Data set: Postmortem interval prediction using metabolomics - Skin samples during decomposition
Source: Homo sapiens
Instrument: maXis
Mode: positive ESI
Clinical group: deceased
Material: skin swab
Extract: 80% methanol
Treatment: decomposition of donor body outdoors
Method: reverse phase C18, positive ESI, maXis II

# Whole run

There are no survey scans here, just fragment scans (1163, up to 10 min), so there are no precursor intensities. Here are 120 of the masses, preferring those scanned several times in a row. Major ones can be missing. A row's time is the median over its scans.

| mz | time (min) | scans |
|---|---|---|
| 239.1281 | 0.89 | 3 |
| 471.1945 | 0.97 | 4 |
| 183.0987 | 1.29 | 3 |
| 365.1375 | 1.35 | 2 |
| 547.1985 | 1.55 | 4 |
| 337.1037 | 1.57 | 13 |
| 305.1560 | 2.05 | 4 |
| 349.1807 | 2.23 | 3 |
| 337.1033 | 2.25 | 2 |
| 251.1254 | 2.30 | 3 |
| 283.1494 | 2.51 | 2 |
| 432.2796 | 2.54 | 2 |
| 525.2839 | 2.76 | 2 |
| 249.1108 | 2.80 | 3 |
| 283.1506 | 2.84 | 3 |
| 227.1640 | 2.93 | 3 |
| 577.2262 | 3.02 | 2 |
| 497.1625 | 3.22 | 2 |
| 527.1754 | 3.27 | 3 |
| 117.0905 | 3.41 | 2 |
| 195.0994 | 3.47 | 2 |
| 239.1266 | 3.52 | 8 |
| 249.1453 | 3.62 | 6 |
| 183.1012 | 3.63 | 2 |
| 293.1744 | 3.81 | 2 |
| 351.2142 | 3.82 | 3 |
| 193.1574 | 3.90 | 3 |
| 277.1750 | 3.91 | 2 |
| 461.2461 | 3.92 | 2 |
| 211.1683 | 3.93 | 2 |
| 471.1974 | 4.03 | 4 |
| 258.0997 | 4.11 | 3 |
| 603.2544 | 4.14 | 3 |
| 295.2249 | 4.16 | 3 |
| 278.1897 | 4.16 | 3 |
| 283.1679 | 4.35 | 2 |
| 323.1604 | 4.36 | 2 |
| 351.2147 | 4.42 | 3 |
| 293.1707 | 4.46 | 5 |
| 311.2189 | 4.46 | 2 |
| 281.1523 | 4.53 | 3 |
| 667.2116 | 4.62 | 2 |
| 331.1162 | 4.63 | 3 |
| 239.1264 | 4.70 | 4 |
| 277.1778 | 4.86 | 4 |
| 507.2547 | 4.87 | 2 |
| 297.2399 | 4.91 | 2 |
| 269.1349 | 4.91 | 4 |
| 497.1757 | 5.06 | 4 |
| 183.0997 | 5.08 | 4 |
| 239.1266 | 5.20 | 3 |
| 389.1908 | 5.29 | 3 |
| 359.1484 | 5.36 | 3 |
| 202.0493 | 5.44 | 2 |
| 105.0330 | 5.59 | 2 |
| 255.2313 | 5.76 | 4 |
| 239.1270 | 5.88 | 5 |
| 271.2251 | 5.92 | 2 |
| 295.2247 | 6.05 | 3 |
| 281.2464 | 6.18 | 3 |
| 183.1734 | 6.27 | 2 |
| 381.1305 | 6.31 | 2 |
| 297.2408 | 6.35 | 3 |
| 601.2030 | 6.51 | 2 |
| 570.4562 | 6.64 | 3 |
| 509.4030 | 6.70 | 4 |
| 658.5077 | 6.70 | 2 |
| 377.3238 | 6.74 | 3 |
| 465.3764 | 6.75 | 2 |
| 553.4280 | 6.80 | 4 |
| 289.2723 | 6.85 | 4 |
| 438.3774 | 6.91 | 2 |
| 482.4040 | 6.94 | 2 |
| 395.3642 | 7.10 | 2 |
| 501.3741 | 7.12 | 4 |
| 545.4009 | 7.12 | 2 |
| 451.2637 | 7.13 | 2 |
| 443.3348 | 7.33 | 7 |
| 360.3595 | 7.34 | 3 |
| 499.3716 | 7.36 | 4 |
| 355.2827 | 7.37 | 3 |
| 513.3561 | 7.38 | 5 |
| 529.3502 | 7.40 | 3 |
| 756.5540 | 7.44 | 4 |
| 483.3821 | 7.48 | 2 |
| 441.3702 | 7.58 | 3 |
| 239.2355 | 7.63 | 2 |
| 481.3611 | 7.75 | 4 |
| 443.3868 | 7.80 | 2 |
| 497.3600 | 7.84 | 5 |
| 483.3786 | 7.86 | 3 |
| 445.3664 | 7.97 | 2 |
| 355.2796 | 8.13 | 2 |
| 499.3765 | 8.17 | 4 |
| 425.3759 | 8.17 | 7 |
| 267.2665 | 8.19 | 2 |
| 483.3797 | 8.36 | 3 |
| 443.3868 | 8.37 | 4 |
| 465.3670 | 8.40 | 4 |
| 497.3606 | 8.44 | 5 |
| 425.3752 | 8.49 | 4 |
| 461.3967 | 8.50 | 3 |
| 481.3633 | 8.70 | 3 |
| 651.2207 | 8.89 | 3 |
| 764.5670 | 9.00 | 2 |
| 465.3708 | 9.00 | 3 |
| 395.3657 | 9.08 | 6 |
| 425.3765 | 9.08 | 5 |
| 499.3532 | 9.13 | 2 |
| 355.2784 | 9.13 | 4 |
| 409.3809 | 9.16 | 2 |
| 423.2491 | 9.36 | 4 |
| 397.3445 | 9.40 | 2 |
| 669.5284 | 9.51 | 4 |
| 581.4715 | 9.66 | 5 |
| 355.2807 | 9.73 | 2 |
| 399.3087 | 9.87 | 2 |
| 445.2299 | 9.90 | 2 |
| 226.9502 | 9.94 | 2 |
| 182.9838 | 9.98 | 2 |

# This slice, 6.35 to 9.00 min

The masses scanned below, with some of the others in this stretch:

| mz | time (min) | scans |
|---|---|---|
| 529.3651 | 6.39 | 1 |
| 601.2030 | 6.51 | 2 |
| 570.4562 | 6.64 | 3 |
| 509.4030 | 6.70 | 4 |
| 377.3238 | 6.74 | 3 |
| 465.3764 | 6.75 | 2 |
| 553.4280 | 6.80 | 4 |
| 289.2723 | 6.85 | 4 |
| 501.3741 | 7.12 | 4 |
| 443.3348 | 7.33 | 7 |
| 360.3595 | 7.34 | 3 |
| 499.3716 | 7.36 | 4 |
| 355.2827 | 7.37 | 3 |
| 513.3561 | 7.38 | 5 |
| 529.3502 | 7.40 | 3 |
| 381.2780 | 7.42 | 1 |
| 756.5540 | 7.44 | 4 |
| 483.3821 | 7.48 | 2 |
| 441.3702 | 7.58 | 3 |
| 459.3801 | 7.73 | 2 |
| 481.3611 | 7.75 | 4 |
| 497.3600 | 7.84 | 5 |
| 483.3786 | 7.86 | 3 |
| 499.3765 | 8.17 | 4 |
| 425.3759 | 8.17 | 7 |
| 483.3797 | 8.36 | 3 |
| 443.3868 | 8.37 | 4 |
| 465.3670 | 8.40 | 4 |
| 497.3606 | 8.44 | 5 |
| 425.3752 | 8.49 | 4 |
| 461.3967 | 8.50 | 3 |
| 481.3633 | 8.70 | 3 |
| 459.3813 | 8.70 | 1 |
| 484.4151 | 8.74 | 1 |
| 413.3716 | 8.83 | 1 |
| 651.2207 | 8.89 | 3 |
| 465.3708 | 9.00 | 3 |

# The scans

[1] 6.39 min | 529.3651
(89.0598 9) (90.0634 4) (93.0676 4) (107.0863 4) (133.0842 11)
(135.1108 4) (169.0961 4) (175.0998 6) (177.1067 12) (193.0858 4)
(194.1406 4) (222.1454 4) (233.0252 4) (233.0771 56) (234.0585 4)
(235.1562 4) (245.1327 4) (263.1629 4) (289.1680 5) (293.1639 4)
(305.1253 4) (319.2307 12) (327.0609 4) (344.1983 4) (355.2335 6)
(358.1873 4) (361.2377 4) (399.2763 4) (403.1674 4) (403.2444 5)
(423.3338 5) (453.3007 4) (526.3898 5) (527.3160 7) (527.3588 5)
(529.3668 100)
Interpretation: Fragments with one fitting formula: 107.0863 C8H11+, 89.0598 C4H9O2+. Commonly read as 89.0598 (polyethylene glycol unit), though other structures fit.

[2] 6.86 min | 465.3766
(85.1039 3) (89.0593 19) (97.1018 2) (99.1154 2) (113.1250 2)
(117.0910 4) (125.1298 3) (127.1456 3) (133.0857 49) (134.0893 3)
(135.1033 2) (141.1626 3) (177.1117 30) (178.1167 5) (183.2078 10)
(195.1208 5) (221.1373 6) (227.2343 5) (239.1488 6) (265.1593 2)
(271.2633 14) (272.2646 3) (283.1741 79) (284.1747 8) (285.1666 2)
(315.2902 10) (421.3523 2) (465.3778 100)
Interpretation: Ion C25H53O7+, likely [M+H]+ of C25H52O7; structure open.
Chance of each structure for C25H52O7 [M+H]+:
- 0.34 CCCCCCCCCCCCCOCCOCCOCCOCCOCCOCCO
- 0.13 CC(C)CCCCCCCCCCOCCOCCOCCOCCOCCOCCO
- 0.53 something else
Peak assignments:
- 117.0910 = C6H13O2+
- 195.1208 = C8H19O5+
- 239.1488 = C10H23O6+
- 271.2633 = C17H35O2+
- 283.1741 = C12H27O7+
- 315.2902 = C19H39O3+
- 465.3778 = C25H53O7+ precursor

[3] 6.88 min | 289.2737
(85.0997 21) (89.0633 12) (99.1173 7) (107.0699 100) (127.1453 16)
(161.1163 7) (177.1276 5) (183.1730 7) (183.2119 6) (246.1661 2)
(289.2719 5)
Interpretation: Ion C17H37O3+, likely [M+H]+ of C17H36O3; structure open.
Chance of each structure for C17H36O3 [M+H]+:
- 0.39 2-(2-tridecoxyethoxy)ethanol, CCCCCCCCCCCCCOCCOCCO
- 0.04 2-[2-(11-methyldodecoxy)ethoxy]ethanol, CC(C)CCCCCCCCCCOCCOCCO
- 0.57 something else
Peak assignments:
- 85.0997 = C6H13+
- 99.1173 = C7H15+
- 107.0699 = C4H11O3+
- 161.1163 = C8H17O3+
- 183.2119 = C13H27+
- 289.2719 = C17H37O3+ precursor

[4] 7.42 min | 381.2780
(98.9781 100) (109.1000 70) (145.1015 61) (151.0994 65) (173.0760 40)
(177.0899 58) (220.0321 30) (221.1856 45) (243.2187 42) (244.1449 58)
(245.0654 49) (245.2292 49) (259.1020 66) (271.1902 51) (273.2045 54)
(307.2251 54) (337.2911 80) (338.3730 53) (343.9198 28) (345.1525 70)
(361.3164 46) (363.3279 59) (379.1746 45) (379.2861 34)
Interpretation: Tentative composition C24H38NaO2+. This ion alone may not settle the call.

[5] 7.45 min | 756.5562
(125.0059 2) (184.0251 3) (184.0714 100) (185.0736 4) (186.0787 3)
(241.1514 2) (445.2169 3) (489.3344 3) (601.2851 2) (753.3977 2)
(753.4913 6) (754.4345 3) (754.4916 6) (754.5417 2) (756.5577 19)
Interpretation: Level 3: PC 34:3 | C42H78NO8P | [M+H]+.

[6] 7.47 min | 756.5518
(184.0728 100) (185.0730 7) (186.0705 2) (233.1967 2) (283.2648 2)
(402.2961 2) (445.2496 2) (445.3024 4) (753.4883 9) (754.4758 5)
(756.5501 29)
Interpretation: phosphatidylcholine; PC 34:3; C42H78NO8P; [M+H]+.
Peak assignments:
- 184.0728 = C5H15NO4P+
- 756.5501 = C42H79NO8P+ precursor

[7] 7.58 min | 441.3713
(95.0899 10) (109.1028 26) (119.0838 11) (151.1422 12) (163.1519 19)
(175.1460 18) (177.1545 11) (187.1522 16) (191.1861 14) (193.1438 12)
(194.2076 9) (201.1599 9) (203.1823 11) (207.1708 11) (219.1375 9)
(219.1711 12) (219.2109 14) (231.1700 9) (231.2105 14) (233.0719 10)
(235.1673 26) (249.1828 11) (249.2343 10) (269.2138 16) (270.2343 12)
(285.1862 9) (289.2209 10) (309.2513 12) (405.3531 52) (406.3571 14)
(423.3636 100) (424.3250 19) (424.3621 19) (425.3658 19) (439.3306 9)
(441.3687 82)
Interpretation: The ion is C30H49O2+.
Peak assignments:
- 109.1028 = C8H13+
- 119.0838 = C9H11+
- 219.1375 = C14H19O2+
- 219.2109 = C16H27+
- 231.2105 = C17H27+
- 235.1673 = C15H23O2+
- 249.1828 = C16H25O2+
- 285.1862 = C19H25O2+
- 405.3531 = C30H45+
- 423.3636 = C30H47O+
- 441.3687 = C30H49O2+ precursor

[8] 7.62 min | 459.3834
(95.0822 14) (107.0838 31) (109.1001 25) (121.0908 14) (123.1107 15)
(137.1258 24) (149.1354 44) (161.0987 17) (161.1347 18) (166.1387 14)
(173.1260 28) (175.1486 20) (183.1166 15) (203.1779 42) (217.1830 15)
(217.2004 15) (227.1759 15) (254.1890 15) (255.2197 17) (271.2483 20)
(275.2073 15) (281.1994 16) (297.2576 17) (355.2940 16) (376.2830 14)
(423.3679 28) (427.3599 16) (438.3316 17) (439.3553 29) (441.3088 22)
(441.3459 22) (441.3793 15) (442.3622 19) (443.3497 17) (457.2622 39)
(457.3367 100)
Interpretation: Tentative composition C30H51O3+. Much of the strong signal is not assigned to this ion.

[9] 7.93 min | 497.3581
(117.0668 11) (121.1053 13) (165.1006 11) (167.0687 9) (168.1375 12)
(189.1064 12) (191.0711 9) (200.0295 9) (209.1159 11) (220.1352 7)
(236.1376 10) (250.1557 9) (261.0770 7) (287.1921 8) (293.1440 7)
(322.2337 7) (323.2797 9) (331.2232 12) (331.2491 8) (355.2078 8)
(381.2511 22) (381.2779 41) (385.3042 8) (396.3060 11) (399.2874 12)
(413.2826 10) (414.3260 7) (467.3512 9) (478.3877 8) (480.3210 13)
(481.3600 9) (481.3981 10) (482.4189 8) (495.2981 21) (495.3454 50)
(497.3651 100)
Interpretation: Precursor loses CH2O to 467.3512. Candidate ion formulas, none certain: C27H49N2O6+ 0.17.

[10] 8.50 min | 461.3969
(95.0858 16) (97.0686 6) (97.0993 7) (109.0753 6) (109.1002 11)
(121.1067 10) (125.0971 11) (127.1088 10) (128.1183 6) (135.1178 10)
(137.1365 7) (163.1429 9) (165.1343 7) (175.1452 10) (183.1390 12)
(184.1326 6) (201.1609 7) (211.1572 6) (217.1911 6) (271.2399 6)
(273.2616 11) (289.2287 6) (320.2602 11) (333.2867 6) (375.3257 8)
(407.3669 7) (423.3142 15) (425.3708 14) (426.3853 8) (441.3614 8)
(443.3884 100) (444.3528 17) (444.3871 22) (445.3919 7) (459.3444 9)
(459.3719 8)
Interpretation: The ion is C30H53O3+.
Peak assignments:
- 95.0858 = C7H11+
- 109.1002 = C8H13+
- 125.0971 = C8H13O+
- 135.1178 = C10H15+
- 183.1390 = C11H19O2+
- 271.2399 = C20H31+
- 375.3257 = C25H43O2+
- 407.3669 = C30H47+
- 443.3884 = C30H51O2+

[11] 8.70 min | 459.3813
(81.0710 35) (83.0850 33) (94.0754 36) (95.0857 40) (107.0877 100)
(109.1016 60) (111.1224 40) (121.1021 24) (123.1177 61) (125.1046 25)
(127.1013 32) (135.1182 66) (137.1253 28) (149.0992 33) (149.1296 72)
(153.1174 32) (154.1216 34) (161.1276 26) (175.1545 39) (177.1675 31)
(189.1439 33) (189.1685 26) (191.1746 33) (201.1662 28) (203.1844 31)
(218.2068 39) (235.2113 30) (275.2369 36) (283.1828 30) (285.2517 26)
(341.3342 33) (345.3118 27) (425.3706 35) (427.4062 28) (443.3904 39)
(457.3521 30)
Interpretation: Tentative composition C30H51O3+. Much of the strong signal is not assigned to this ion.

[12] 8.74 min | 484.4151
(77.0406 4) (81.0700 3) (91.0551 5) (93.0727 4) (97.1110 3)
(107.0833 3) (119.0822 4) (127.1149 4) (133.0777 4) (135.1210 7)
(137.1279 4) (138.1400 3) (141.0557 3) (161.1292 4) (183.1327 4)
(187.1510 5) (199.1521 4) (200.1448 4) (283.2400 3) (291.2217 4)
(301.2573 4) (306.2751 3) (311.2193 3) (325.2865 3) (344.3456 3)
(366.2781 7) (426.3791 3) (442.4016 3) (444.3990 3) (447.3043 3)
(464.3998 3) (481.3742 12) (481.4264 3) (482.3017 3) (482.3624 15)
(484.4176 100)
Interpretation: Tentative composition C32H54NO2+. This ion alone may not settle the call.

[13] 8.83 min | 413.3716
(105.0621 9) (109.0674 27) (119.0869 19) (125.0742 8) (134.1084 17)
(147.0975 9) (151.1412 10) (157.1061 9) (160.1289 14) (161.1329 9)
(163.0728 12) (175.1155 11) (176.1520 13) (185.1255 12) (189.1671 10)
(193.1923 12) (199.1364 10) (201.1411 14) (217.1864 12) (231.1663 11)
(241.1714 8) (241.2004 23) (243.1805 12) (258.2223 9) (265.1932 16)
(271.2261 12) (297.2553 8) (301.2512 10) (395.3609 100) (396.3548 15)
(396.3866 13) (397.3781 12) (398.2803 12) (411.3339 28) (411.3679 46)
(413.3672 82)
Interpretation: Precursor loses H2O to 395.3609. Fragments with one fitting formula: 161.1329 C12H17+.

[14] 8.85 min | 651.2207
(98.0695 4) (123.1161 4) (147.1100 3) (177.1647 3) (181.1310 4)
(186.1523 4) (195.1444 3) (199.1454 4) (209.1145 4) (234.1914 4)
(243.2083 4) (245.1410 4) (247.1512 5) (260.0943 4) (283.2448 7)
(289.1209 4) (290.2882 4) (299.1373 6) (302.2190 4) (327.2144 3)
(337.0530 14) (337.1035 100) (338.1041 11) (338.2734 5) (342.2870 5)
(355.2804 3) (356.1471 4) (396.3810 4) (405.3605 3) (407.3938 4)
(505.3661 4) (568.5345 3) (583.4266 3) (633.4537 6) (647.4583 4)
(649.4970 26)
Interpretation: The ion is C36H36NaO10+. This scan alone may not settle the call.

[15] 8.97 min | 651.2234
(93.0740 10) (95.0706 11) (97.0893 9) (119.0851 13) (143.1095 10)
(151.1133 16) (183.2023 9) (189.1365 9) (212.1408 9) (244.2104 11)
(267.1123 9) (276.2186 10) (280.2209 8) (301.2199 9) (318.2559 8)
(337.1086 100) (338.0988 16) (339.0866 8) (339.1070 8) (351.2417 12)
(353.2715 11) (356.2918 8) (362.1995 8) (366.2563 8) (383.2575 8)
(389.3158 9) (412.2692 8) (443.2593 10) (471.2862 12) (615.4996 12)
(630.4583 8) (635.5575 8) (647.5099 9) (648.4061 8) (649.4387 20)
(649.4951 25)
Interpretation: The ion is C36H36NaO10+. This scan alone may not settle the call.
Peak assignments:
- 119.0851 = C9H11+
- 151.1133 = C10H15O+

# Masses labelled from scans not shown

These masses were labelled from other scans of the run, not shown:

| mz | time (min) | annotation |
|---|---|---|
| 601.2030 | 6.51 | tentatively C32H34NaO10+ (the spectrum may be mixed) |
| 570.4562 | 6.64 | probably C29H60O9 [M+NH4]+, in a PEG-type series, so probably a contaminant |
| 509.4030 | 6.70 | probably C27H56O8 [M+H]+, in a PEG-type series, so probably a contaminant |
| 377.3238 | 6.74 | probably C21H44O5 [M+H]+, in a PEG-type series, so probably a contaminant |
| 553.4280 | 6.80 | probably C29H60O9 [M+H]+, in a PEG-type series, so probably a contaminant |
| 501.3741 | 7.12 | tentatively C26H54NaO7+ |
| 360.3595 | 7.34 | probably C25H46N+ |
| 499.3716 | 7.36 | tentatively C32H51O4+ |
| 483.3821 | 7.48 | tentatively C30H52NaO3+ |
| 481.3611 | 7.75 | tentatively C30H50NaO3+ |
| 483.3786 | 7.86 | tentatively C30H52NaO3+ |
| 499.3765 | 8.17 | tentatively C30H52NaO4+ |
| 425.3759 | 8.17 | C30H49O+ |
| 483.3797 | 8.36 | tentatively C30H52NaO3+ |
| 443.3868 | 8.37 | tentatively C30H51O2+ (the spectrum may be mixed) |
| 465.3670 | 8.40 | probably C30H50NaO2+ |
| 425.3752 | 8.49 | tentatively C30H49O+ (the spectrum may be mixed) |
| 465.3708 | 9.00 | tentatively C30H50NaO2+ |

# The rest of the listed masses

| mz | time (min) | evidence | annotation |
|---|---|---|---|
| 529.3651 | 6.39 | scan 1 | unknown |
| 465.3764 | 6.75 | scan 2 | probably C25H52O7 [M+H]+, in a PEG-type series, so probably a contaminant |
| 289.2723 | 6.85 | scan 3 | probably C17H36O3 [M+H]+, in a PEG-type series, so probably a contaminant |
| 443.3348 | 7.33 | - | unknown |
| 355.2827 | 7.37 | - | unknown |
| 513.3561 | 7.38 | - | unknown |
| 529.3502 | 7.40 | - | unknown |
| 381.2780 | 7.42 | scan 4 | tentatively C24H38NaO2+ |
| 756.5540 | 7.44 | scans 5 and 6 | PC 34:3, C42H78NO8P [M+H]+ |
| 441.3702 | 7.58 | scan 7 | C30H49O2+ |
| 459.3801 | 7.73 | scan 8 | tentatively C30H51O3+ (the spectrum may be mixed) |
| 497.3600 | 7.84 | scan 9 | unknown |
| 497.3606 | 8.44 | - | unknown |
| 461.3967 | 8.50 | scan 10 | C30H53O3+ |
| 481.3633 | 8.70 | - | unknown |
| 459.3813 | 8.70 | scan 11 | tentatively C30H51O3+ (the spectrum may be mixed) |
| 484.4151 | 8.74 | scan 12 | tentatively C32H54NO2+ |
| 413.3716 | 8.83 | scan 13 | unknown |
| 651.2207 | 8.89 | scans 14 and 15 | probably C36H36NaO10+ |